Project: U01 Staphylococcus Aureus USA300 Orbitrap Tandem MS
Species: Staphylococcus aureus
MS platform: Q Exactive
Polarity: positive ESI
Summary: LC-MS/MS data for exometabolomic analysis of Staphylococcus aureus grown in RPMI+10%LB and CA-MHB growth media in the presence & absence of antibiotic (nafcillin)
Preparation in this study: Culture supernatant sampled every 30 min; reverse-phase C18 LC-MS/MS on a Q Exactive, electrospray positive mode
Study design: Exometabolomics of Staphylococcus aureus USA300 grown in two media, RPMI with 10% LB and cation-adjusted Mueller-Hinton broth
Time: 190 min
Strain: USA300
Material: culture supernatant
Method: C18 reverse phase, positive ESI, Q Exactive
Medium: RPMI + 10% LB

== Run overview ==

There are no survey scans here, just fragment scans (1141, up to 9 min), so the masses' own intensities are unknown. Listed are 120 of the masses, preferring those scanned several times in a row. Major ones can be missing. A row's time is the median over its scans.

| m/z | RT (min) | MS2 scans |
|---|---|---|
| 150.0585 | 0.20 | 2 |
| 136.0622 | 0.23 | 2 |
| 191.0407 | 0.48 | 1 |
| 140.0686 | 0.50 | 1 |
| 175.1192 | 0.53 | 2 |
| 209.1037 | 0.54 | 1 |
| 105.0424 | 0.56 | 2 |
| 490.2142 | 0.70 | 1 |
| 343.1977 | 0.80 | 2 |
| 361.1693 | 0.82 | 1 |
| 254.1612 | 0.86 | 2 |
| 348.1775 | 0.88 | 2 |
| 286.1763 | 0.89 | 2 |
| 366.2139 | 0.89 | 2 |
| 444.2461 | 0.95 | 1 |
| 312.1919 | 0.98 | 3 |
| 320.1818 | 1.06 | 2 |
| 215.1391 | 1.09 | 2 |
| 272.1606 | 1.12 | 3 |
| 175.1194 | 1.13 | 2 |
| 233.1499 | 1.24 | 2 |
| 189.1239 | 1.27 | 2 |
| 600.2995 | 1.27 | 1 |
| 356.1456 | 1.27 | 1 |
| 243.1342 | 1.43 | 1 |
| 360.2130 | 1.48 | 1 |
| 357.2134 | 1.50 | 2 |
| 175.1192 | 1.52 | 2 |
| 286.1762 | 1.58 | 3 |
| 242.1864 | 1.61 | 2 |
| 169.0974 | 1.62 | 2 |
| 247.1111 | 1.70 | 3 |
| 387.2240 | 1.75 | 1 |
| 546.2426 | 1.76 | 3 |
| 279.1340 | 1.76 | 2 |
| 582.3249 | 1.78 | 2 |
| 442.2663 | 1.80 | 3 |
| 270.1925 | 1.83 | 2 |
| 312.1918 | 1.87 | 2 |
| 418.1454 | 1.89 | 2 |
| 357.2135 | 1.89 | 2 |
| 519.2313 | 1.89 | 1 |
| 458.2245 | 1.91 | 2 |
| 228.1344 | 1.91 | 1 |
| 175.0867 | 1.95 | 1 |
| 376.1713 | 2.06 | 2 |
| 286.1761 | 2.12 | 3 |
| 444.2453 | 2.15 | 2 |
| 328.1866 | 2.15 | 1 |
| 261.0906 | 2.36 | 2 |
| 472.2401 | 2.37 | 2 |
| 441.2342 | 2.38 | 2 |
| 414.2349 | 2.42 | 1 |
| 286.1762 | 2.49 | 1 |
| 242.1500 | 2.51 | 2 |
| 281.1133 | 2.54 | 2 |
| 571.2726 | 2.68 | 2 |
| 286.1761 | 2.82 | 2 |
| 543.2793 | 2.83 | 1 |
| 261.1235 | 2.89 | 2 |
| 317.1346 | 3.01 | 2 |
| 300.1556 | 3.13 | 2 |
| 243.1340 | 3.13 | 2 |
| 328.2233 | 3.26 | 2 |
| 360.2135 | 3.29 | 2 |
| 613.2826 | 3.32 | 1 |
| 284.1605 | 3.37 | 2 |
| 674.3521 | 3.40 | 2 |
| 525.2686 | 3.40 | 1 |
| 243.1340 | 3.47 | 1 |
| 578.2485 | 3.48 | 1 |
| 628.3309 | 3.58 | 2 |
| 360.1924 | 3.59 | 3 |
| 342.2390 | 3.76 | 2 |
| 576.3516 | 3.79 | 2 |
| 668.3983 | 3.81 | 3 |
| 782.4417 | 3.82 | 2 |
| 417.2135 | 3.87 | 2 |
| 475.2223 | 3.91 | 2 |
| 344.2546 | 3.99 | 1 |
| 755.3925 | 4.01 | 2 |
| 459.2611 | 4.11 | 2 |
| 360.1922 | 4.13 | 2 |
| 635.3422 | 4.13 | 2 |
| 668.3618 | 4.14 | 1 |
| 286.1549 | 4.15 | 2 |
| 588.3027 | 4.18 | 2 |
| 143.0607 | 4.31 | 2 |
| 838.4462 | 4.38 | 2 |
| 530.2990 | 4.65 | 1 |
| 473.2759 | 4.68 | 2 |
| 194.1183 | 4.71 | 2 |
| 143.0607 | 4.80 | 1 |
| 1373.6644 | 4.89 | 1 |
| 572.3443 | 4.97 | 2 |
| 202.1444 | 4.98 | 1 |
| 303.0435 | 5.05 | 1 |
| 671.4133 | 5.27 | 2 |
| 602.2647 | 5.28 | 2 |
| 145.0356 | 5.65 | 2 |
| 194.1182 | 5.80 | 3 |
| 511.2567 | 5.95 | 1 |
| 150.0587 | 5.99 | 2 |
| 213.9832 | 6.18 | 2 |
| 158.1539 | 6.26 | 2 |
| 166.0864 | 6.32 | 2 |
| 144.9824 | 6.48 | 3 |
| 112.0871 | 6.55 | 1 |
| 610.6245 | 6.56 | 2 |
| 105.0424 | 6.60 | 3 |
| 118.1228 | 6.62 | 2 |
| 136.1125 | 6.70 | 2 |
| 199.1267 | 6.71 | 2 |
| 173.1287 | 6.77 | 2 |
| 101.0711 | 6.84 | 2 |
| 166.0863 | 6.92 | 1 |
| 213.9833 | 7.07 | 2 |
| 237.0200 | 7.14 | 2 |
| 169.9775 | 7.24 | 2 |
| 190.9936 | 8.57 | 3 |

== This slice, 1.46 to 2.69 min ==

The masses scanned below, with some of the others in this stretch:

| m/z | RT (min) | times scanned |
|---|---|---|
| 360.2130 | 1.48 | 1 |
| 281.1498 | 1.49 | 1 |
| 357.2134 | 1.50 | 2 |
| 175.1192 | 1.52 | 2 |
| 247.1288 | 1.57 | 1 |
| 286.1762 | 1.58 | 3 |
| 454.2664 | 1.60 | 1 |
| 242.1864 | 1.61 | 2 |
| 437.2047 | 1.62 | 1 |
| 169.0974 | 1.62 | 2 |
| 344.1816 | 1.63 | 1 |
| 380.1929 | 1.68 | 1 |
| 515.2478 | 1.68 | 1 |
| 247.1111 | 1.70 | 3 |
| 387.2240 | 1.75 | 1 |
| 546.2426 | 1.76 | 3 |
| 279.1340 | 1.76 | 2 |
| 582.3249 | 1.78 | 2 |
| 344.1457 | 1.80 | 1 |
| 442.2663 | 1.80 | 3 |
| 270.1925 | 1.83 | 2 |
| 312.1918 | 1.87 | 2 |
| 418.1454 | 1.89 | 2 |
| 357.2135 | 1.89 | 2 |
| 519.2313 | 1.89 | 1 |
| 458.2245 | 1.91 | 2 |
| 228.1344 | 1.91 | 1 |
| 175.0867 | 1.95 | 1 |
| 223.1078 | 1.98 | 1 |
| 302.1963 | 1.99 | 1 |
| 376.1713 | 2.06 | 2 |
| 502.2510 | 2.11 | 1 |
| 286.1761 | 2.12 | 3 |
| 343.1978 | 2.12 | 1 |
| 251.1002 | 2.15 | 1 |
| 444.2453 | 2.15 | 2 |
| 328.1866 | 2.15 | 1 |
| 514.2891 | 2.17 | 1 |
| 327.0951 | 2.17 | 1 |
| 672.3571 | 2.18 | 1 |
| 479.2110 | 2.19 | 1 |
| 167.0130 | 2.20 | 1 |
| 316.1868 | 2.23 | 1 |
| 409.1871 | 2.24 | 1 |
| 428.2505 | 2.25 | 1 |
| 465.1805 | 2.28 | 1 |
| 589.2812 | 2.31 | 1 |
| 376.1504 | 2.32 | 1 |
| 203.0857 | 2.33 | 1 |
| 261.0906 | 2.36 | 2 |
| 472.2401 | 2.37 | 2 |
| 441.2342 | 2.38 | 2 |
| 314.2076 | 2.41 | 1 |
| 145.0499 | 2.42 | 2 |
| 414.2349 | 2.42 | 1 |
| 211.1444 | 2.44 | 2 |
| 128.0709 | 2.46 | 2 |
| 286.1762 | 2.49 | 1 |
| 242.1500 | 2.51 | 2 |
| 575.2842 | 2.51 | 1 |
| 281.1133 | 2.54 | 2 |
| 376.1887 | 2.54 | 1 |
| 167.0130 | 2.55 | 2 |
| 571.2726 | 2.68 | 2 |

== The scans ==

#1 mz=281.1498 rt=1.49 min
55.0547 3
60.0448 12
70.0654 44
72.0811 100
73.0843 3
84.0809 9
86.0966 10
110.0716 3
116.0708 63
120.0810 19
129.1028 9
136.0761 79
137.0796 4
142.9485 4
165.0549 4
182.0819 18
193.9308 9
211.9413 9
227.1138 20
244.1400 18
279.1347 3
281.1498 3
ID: [M+H]+ of C14H20N2O4; a weak lead is Val-Tyr, CC(C)C(N)C(=O)NC(Cc1ccc(O)cc1)C(=O)O or something close to it. (p = 0.61). Class: Carboxylic acids and derivatives.
Possible structures for C14H20N2O4 [M+H]+ (probability): 0.10 Val-Tyr, CC(C)C(N)C(=O)NC(Cc1ccc(O)cc1)C(=O)O | 0.90 none of these
Fragment ions: 60.0448: C2H6NO+ | 70.0654: C4H8N+ | 72.0811: C4H10N+ | 84.0809: C5H10N+ | 86.0966: C5H12N+ | 116.0708: C5H10NO2+ | 120.0810: C8H10N+ | 129.1028: C6H13N2O+ | 136.0761: C8H10NO+ | 165.0549: C9H9O3+ | 182.0819: C9H12NO3+ loss of C5H9NO | 281.1498: precursor

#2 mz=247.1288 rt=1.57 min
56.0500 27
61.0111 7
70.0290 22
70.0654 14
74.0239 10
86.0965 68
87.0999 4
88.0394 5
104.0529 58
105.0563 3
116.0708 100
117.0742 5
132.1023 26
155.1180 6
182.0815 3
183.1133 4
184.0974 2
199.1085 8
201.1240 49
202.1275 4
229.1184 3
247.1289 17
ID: [M+H]+ of C10H18N2O5; a weak lead is Asp-Ile, CCC(C)C(NC(=O)C(N)CC(=O)O)C(=O)O or something close to it. (p = 0.60). Class: Carboxylic acids and derivatives.
Fragment ions: 56.0500: C3H6N+ | 70.0290: C3H4NO+ | 70.0654: C4H8N+ | 74.0239: C2H4NO2+ | 86.0965: C5H12N+ | 88.0394: C3H6NO2+ | 116.0708: C5H10NO2+ | 132.1023: C6H14NO2+ | 155.1180: C8H15N2O+ loss of C2H4O4 | 183.1133: C9H15N2O2+ loss of CH2O2 + H2O | 199.1085: C9H15N2O3+ loss of CH4O2 | 201.1240: C9H17N2O3+ loss of CH2O2 | 247.1289: precursor

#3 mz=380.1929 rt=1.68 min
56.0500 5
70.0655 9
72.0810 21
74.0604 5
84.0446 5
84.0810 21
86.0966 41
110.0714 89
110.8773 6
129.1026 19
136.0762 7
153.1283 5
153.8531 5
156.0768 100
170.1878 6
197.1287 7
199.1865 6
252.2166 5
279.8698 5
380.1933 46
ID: Best ion formula, uncertain: C17H26N5O5+. (p = 0.74).
Fragment ions: 56.0500: C3H6N+ | 70.0655: C4H8N+ | 72.0810: C4H10N+ | 74.0604: C3H8NO+ | 84.0446: C4H6NO+ | 84.0810: C5H10N+ | 86.0966: C5H12N+ | 110.0714: C5H8N3+ | 129.1026: C6H13N2O+ | 136.0762: C8H10NO+ | 153.1283: C10H17O+ | 156.0768: C6H10N3O2+ | 197.1287: C10H17N2O2+ | 380.1933: precursor

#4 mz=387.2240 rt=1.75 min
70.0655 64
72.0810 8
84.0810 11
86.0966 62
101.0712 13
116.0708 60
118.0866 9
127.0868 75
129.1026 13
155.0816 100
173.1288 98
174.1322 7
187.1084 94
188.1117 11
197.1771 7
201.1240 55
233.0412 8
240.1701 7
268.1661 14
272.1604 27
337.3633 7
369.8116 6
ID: Likely formula C17H30N4O6 ([M+H]+, ion C17H31N4O6+). (p = 0.90). Class: Polypeptides.
Fragment ions: 70.0655: C4H8N+ | 72.0810: C4H10N+ | 84.0810: C5H10N+ | 86.0966: C5H12N+ | 101.0712: C4H9N2O+ | 116.0708: C5H10NO2+ | 118.0866: C5H12NO2+ | 127.0868: C6H11N2O+ | 129.1026: C6H13N2O+ | 155.0816: C7H11N2O2+ | 173.1288: C8H17N2O2+ | 187.1084: C8H15N2O3+ | 197.1771: C10H21N4+ | 201.1240: C9H17N2O3+ | 240.1701: C12H22N3O2+ | 268.1661: C13H22N3O3+ | 272.1604: C12H22N3O4+

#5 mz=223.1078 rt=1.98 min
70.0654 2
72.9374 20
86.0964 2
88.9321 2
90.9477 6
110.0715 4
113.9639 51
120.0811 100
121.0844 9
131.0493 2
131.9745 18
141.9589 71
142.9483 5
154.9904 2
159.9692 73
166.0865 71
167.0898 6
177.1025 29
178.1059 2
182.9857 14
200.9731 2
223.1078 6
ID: [M+H]+ of C11H14N2O3: Glycyl-phenylalanine, NCC(=O)NC(Cc1ccccc1)C(=O)O, or an isomer much like it. Some main peaks are unassigned, so the spectrum may be mixed.

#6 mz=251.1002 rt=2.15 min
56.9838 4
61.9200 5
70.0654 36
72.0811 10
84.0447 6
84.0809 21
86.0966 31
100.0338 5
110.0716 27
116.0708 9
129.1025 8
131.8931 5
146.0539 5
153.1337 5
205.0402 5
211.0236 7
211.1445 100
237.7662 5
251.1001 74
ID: Ion formula C10H16N2NaO4+; adduct and structure open. This ion alone may not settle the call.

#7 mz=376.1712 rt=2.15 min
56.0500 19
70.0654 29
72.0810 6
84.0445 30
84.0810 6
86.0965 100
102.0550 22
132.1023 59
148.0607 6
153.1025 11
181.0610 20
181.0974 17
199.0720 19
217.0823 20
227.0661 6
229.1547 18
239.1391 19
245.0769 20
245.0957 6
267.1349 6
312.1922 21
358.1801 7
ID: [M+H]+ of C15H25N3O8; a weak lead is Glu-Asp-Ile, CCC(C)C(NC(=O)C(CC(=O)O)NC(=O)C(N)CCC(=O)O)C(=O)O or something close to it. (p = 0.51). Class: Polypeptides.
Possible structures for C15H25N3O8 [M+H]+ (probability): 0.27 Glu-Asp-Ile, CCC(C)C(NC(=O)C(CC(=O)O)NC(=O)C(N)CCC(=O)O)C(=O)O | 0.08 Glu-Asp-Leu, CC(C)CC(NC(=O)C(CC(=O)O)NC(=O)C(N)CCC(=O)O)C(=O)O | 0.65 none of these
Fragment ions: 56.0500: C3H6N+ | 70.0654: C4H8N+ | 72.0810: C4H10N+ | 84.0445: C4H6NO+ | 84.0810: C5H10N+ | 86.0965: C5H12N+ | 102.0550: C4H8NO2+ | 132.1023: C6H14NO2+ | 148.0607: C5H10NO4+ | 153.1025: C8H13N2O+ | 181.0610: C8H9N2O3+ | 181.0974: C9H13N2O2+ | 199.0720: C8H11N2O4+ | 217.0823: C8H13N2O5+ | 227.0661: C9H11N2O5+ | 229.1547: C11H21N2O3+ | 239.1391: C12H19N2O3+ | 245.0769: C9H13N2O6+ | 267.1349: C13H19N2O4+

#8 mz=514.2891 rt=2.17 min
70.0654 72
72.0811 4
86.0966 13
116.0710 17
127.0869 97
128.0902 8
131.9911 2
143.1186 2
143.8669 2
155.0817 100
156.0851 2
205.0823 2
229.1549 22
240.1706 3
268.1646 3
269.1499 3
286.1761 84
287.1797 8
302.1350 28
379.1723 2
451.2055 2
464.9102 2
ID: Small ions: 155.0817 C7H11N2O2+, 127.0869 C6H11N2O+, 116.0710 C5H10NO2+, 86.0966 C5H12N+, 70.0654 C4H8N+. No formula scored well. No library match.

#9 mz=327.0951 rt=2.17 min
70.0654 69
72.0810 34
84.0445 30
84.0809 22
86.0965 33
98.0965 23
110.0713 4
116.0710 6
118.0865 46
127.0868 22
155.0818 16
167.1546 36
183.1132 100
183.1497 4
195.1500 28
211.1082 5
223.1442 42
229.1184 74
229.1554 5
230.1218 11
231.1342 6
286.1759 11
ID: Best ion formula, uncertain: C10H20N2O8P+. (p = 0.71).
Possible structures for C10H19N2O8P [M+H]+ (probability): 0.12 CC(C)C(NC(=O)C(N)CCC(=O)OP(=O)(O)O)C(=O)O (in silico) | 0.88 none of these
Fragment ions: 70.0654: C4H8N+ | 72.0810: C4H10N+ | 84.0445: C4H6NO+ | 84.0809: C5H10N+ | 86.0965: C5H12N+ | 98.0965: C6H12N+ | 116.0710: C5H10NO2+ | 118.0865: C5H12NO2+ | 127.0868: C6H11N2O+ | 155.0818: C7H11N2O2+ | 183.1132: C9H15N2O2+ | 229.1184: C10H17N2O4+ loss of H3PO4 | 231.1342: C10H19N2O4+ loss of HO4P

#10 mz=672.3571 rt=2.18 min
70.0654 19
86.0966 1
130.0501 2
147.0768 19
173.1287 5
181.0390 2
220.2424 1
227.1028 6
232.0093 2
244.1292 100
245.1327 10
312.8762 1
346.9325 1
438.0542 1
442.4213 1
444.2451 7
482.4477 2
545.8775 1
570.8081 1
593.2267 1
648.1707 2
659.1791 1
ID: Likely formula C29H49N7O11 ([M+H]+, ion C29H50N7O11+). (p = 0.90).
Fragment ions: 70.0654: C4H8N+ | 147.0768: C5H11N2O3+ | 173.1287: C8H17N2O2+ | 227.1028: C10H15N2O4+ | 244.1292: C10H18N3O4+

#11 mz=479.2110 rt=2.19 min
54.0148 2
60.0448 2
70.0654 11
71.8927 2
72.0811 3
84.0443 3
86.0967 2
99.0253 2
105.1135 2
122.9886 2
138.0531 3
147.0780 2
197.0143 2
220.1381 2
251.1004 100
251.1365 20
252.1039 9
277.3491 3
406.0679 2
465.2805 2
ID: Best ion formula, uncertain: C20H32N4NaO8+. This ion alone may not settle the call. (p = 0.52).
Fragment ions: 70.0654: C4H8N+ | 251.1004: C10H16N2NaO4+

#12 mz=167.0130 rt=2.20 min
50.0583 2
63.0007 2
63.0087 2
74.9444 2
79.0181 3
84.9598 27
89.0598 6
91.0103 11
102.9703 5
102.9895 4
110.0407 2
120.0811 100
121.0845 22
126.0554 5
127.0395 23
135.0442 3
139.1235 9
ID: No formula scored well. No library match.

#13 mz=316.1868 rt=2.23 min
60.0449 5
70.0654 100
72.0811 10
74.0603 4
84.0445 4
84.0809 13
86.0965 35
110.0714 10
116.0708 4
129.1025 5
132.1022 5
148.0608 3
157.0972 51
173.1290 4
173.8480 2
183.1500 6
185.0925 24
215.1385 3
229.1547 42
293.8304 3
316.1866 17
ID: [M+H]+ of C14H25N3O5; a weak lead is Ser-Pro-Ile, CCC(C)C(NC(=O)C1CCCN1C(=O)C(N)CO)C(=O)O or something close to it. (p = 0.55).
Fragment ions: 60.0449: C2H6NO+ | 70.0654: C4H8N+ | 72.0811: C4H10N+ | 74.0603: C3H8NO+ | 84.0809: C5H10N+ | 86.0965: C5H12N+ | 110.0714: C5H8N3+ | 129.1025: C6H13N2O+ | 132.1022: C6H14NO2+ | 157.0972: C7H13N2O2+ | 183.1500: C10H19N2O+ | 185.0925: C8H13N2O3+ | 229.1547: C11H21N2O3+ loss of C3H5NO2 | 316.1866: precursor

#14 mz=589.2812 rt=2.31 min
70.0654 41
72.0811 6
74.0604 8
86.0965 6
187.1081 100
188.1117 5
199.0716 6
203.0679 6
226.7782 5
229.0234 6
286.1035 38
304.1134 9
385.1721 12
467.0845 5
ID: Small ions: 86.0965 C5H12N+, 74.0604 C3H8NO+, 72.0811 C4H10N+, 70.0654 C4H8N+. No formula scored well. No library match.

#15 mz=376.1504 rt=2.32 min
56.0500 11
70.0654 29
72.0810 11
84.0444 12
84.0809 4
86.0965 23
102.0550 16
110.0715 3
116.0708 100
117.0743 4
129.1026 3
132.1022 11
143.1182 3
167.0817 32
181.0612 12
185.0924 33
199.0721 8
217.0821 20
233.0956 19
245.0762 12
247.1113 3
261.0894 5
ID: Candidate ion formulas, none certain: C18H22N3O6+ 0.84. Top candidate: [M+H]+ of C18H21N3O6. Under C18H22N3O6+: peaks explained: 245.0762 C9H13N2O6+, 217.0821 C8H13N2O5+, 199.0721 C8H11N2O4+, 185.0924 C8H13N2O3+, 181.0612 C8H9N2O3+, 167.0817 C8H11N2O2+, 132.1022 C6H14NO2+, 116.0708 C5H10NO2+, 102.0550 C4H8NO2+, 86.0965 C5H12N+, 84.0809 C5H10N+, 84.0444 C4H6NO+, 72.0810 C4H10N+, 70.0654 C4H8N+, 56.0500 C3H6N+. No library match.

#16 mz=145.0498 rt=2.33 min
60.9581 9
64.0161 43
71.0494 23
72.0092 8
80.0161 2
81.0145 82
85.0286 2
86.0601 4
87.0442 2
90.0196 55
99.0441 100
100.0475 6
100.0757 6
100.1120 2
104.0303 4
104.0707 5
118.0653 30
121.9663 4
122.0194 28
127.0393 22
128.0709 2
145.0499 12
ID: Ion formula C6H9O4+; adduct and structure open.

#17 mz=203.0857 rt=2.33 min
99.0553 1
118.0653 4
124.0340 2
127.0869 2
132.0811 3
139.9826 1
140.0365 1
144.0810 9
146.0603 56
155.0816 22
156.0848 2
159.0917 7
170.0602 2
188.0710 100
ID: Best ion formula, uncertain: C8H15N2O2S+. The call may need more than this one scan. Some main peaks are unassigned, so the spectrum may be mixed.

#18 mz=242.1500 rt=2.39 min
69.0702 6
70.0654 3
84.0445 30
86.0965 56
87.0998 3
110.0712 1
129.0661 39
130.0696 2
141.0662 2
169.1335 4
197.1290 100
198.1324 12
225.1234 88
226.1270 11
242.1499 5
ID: [M+H]+ of C11H19N3O3; a weak lead is CC(C)CC1NC(=O)C(CCC(N)=O)NC1=O or something close to it. (p = 0.63).
Fragment ions: 69.0702: C5H9+ | 84.0445: C4H6NO+ | 86.0965: C5H12N+ | 129.0661: C5H9N2O2+ | 169.1335: C9H17N2O+ loss of C2H3NO2 | 197.1290: C10H17N2O2+ loss of CH3NO | 225.1234: C11H17N2O3+ loss of NH3 | 242.1499: precursor

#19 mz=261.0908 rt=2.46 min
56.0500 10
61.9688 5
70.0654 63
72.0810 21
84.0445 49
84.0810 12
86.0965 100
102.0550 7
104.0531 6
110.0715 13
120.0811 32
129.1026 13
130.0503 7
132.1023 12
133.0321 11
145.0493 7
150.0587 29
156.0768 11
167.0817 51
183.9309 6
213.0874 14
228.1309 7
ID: Likely formula C10H16N2O4S ([M+H]+, ion C10H17N2O4S+). (p = 0.81).
Fragment ions: 56.0500: C3H6N+ | 70.0654: C4H8N+ | 72.0810: C4H10N+ | 84.0445: C4H6NO+ | 84.0810: C5H10N+ | 86.0965: C5H12N+ | 102.0550: C4H8NO2+ | 104.0531: C4H10NS+ | 120.0811: C8H10N+ | 129.1026: C6H13N2O+ | 130.0503: C5H8NO3+ | 132.1023: C6H14NO2+ | 133.0321: C5H9O2S+ | 145.0493: C6H9O4+ | 150.0587: C5H12NO2S+ | 167.0817: C8H11N2O2+ loss of C2H6O2S | 213.0874: C9H13N2O4+ loss of CH4S

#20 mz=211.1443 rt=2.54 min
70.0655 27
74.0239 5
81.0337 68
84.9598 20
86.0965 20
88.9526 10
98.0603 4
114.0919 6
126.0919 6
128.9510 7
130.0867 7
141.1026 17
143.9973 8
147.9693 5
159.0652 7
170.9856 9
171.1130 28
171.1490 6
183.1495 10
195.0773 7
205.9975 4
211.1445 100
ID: Likely formula C11H18N2O2 ([M+H]+, ion C11H19N2O2+). (p = 0.75).
Fragment ions: 70.0655: C4H8N+ | 74.0239: C2H4NO2+ | 81.0337: C5H5O+ | 86.0965: C5H12N+ | 98.0603: C5H8NO+ | 114.0919: C6H12NO+ loss of C5H7NO | 126.0919: C7H12NO+ loss of C4H7NO | 130.0867: C6H12NO2+ loss of C5H7N | 141.1026: C7H13N2O+ loss of C4H6O | 171.1130: C8H15N2O2+ loss of C3H4 | 183.1495: C10H19N2O+ loss of CO | 211.1445: precursor

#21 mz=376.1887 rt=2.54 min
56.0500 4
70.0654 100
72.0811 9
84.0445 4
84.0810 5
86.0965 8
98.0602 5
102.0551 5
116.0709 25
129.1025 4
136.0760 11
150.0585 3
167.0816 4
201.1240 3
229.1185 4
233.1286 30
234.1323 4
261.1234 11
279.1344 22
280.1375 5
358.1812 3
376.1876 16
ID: Likely formula C16H29N3O5S ([M+H]+, ion C16H30N3O5S+). (p = 0.72).
Fragment ions: 70.0654: C4H8N+ | 72.0811: C4H10N+ | 84.0445: C4H6NO+ | 84.0810: C5H10N+ | 86.0965: C5H12N+ | 98.0602: C5H8NO+ | 102.0551: C4H8NO2+ | 116.0709: C5H10NO2+ | 136.0760: C8H10NO+ | 167.0816: C8H11N2O2+ | 233.1286: C13H17N2O2+ | 261.1234: C14H17N2O3+ | 279.1344: C14H19N2O4+ | 376.1876: precursor

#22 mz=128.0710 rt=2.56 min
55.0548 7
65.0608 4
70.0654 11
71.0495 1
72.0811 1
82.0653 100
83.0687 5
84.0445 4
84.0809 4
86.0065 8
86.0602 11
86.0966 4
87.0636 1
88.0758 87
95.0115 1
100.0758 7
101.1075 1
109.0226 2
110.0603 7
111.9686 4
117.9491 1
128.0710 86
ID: Likely formula C6H9NO2 ([M+H]+, ion C6H10NO2+). (p = 0.82). Class: Carboxylic acids and derivatives.
Possible structures for C6H9NO2 [M+H]+ (probability): 0.10 2,3,4,5-tetrahydropyridine-2-carboxylic acid, O=C(O)C1CCCC=N1 | 0.06 4-methyl-2,3-dihydro-1H-pyrrole-2-carboxylic acid, CC1=CNC(C(=O)O)C1 | 0.84 none of these
Fragment ions: 55.0548: C4H7+ loss of C2H3NO2 | 70.0654: C4H8N+ loss of C2H2O2 | 82.0653: C5H8N+ loss of CH2O2 | 86.0602: C4H8NO+ loss of C2H2O | 100.0758: C5H10NO+ loss of CO | 110.0603: C6H8NO+ loss of H2O | 128.0710: precursor

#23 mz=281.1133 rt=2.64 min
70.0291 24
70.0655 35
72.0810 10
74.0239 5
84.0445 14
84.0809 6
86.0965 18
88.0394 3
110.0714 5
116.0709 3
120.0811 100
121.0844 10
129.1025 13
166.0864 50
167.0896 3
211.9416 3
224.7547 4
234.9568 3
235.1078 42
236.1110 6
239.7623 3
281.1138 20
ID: [M+H]+ of C13H16N2O5; probably Asp-Phe, NC(CC(=O)O)C(=O)NC(Cc1ccccc1)C(=O)O or a near isomer. (p = 0.75). Class: Carboxylic acids and derivatives.
Possible structures for C13H16N2O5 [M+H]+ (probability): 0.48 Asp-Phe, NC(CC(=O)O)C(=O)NC(Cc1ccccc1)C(=O)O | 0.08 beta-aspartyl-phenylalanine, NC(CC(=O)NC(Cc1ccccc1)C(=O)O)C(=O)O | 0.44 none of these
Fragment ions: 70.0291: C3H4NO+ | 70.0655: C4H8N+ | 72.0810: C4H10N+ | 74.0239: C2H4NO2+ | 84.0445: C4H6NO+ | 84.0809: C5H10N+ | 86.0965: C5H12N+ | 120.0811: C8H10N+ | 129.1025: C6H13N2O+ | 166.0864: C9H12NO2+ | 235.1078: C12H15N2O3+ loss of CH2O2 | 281.1138: precursor

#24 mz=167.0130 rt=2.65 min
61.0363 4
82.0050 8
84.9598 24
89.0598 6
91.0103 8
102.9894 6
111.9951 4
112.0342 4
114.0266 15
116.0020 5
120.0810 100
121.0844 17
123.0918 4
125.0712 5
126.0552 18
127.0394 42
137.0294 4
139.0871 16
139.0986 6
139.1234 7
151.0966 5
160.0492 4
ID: No formula scored well. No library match.

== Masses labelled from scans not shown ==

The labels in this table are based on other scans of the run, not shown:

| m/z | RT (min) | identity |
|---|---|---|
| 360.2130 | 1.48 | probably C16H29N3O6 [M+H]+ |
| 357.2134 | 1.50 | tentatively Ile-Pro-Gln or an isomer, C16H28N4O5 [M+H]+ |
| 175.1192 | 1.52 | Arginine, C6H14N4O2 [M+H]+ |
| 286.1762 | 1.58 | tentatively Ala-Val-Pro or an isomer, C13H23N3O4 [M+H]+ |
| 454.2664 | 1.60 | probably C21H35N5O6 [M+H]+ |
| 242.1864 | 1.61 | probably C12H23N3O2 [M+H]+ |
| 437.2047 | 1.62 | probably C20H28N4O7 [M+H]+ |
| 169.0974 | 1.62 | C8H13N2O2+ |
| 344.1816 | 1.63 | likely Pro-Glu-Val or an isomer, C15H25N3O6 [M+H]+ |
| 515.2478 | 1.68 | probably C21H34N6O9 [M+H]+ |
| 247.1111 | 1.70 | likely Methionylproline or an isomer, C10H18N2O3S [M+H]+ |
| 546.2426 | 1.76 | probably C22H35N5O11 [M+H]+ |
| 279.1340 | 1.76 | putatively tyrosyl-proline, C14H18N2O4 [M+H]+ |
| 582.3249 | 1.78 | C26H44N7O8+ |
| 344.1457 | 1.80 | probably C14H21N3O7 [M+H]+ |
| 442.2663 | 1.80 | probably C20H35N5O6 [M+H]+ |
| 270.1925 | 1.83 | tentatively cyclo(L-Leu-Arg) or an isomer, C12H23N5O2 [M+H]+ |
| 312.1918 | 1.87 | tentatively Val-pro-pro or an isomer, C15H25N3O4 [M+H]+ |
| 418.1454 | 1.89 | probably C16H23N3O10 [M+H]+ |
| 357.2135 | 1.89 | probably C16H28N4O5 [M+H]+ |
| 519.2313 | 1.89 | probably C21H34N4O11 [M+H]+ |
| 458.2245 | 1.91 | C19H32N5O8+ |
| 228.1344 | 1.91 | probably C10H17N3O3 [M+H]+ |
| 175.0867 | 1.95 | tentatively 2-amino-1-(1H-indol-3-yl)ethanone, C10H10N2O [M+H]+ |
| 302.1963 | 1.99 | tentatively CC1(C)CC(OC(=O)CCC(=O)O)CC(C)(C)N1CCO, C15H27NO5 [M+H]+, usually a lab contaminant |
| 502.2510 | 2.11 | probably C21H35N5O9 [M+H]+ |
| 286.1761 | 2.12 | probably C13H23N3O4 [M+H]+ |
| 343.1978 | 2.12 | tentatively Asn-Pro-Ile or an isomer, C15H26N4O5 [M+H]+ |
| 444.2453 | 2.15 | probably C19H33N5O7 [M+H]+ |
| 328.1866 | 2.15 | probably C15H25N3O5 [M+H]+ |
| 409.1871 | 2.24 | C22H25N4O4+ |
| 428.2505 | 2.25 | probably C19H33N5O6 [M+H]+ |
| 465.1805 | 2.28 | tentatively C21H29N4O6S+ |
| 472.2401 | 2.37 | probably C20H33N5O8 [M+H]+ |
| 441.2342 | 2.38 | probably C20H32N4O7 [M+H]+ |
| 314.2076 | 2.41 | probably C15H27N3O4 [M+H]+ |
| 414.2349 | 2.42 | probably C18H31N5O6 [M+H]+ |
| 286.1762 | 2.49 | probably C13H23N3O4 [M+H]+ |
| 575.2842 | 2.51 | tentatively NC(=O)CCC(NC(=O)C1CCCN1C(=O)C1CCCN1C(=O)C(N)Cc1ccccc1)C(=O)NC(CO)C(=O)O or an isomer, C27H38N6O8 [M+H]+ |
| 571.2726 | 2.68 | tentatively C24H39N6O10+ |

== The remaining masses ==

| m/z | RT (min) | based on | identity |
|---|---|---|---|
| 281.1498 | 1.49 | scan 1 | tentatively Val-Tyr or an isomer, C14H20N2O4 [M+H]+ |
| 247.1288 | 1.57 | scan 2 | tentatively Asp-Ile or an isomer, C10H18N2O5 [M+H]+ |
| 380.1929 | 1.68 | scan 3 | tentatively C17H26N5O5+ |
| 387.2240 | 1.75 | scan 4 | probably C17H30N4O6 [M+H]+ |
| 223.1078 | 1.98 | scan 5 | likely Glycyl-phenylalanine or an isomer, C11H14N2O3 [M+H]+ (the spectrum may be mixed) |
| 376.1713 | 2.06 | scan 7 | tentatively Glu-Asp-Ile or an isomer, C15H25N3O8 [M+H]+ |
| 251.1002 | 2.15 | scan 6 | probably C10H16N2NaO4+ |
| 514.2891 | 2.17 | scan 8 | unassigned |
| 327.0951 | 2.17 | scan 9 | tentatively C10H20N2O8P+ |
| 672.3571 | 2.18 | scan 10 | probably C29H49N7O11 [M+H]+ |
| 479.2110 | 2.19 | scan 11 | tentatively C20H32N4NaO8+ |
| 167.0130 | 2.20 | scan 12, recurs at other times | unassigned (perhaps background, or a peak's tail) |
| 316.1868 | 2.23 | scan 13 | tentatively Ser-Pro-Ile or an isomer, C14H25N3O5 [M+H]+ |
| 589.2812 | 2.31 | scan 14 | unassigned |
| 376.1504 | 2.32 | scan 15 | unassigned |
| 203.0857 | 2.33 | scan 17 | tentatively C8H15N2O2S+ (the spectrum may be mixed) |
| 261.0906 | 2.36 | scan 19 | probably C10H16N2O4S [M+H]+ |
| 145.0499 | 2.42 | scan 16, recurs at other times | probably C6H9O4+ (perhaps background, or a peak's tail) |
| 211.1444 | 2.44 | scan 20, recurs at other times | probably C11H18N2O2 [M+H]+ (perhaps background, or a peak's tail) |
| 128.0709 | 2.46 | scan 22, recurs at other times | probably C6H9NO2 [M+H]+ (perhaps background, or a peak's tail) |
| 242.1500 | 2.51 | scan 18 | tentatively CC(C)CC1NC(=O)C(CCC(N)=O)NC1=O or an isomer, C11H19N3O3 [M+H]+ |
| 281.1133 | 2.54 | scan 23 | likely Asp-Phe or an isomer, C13H16N2O5 [M+H]+ |
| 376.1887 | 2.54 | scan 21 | probably C16H29N3O5S [M+H]+ |
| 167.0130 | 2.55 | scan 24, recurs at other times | unassigned (perhaps background, or a peak's tail) |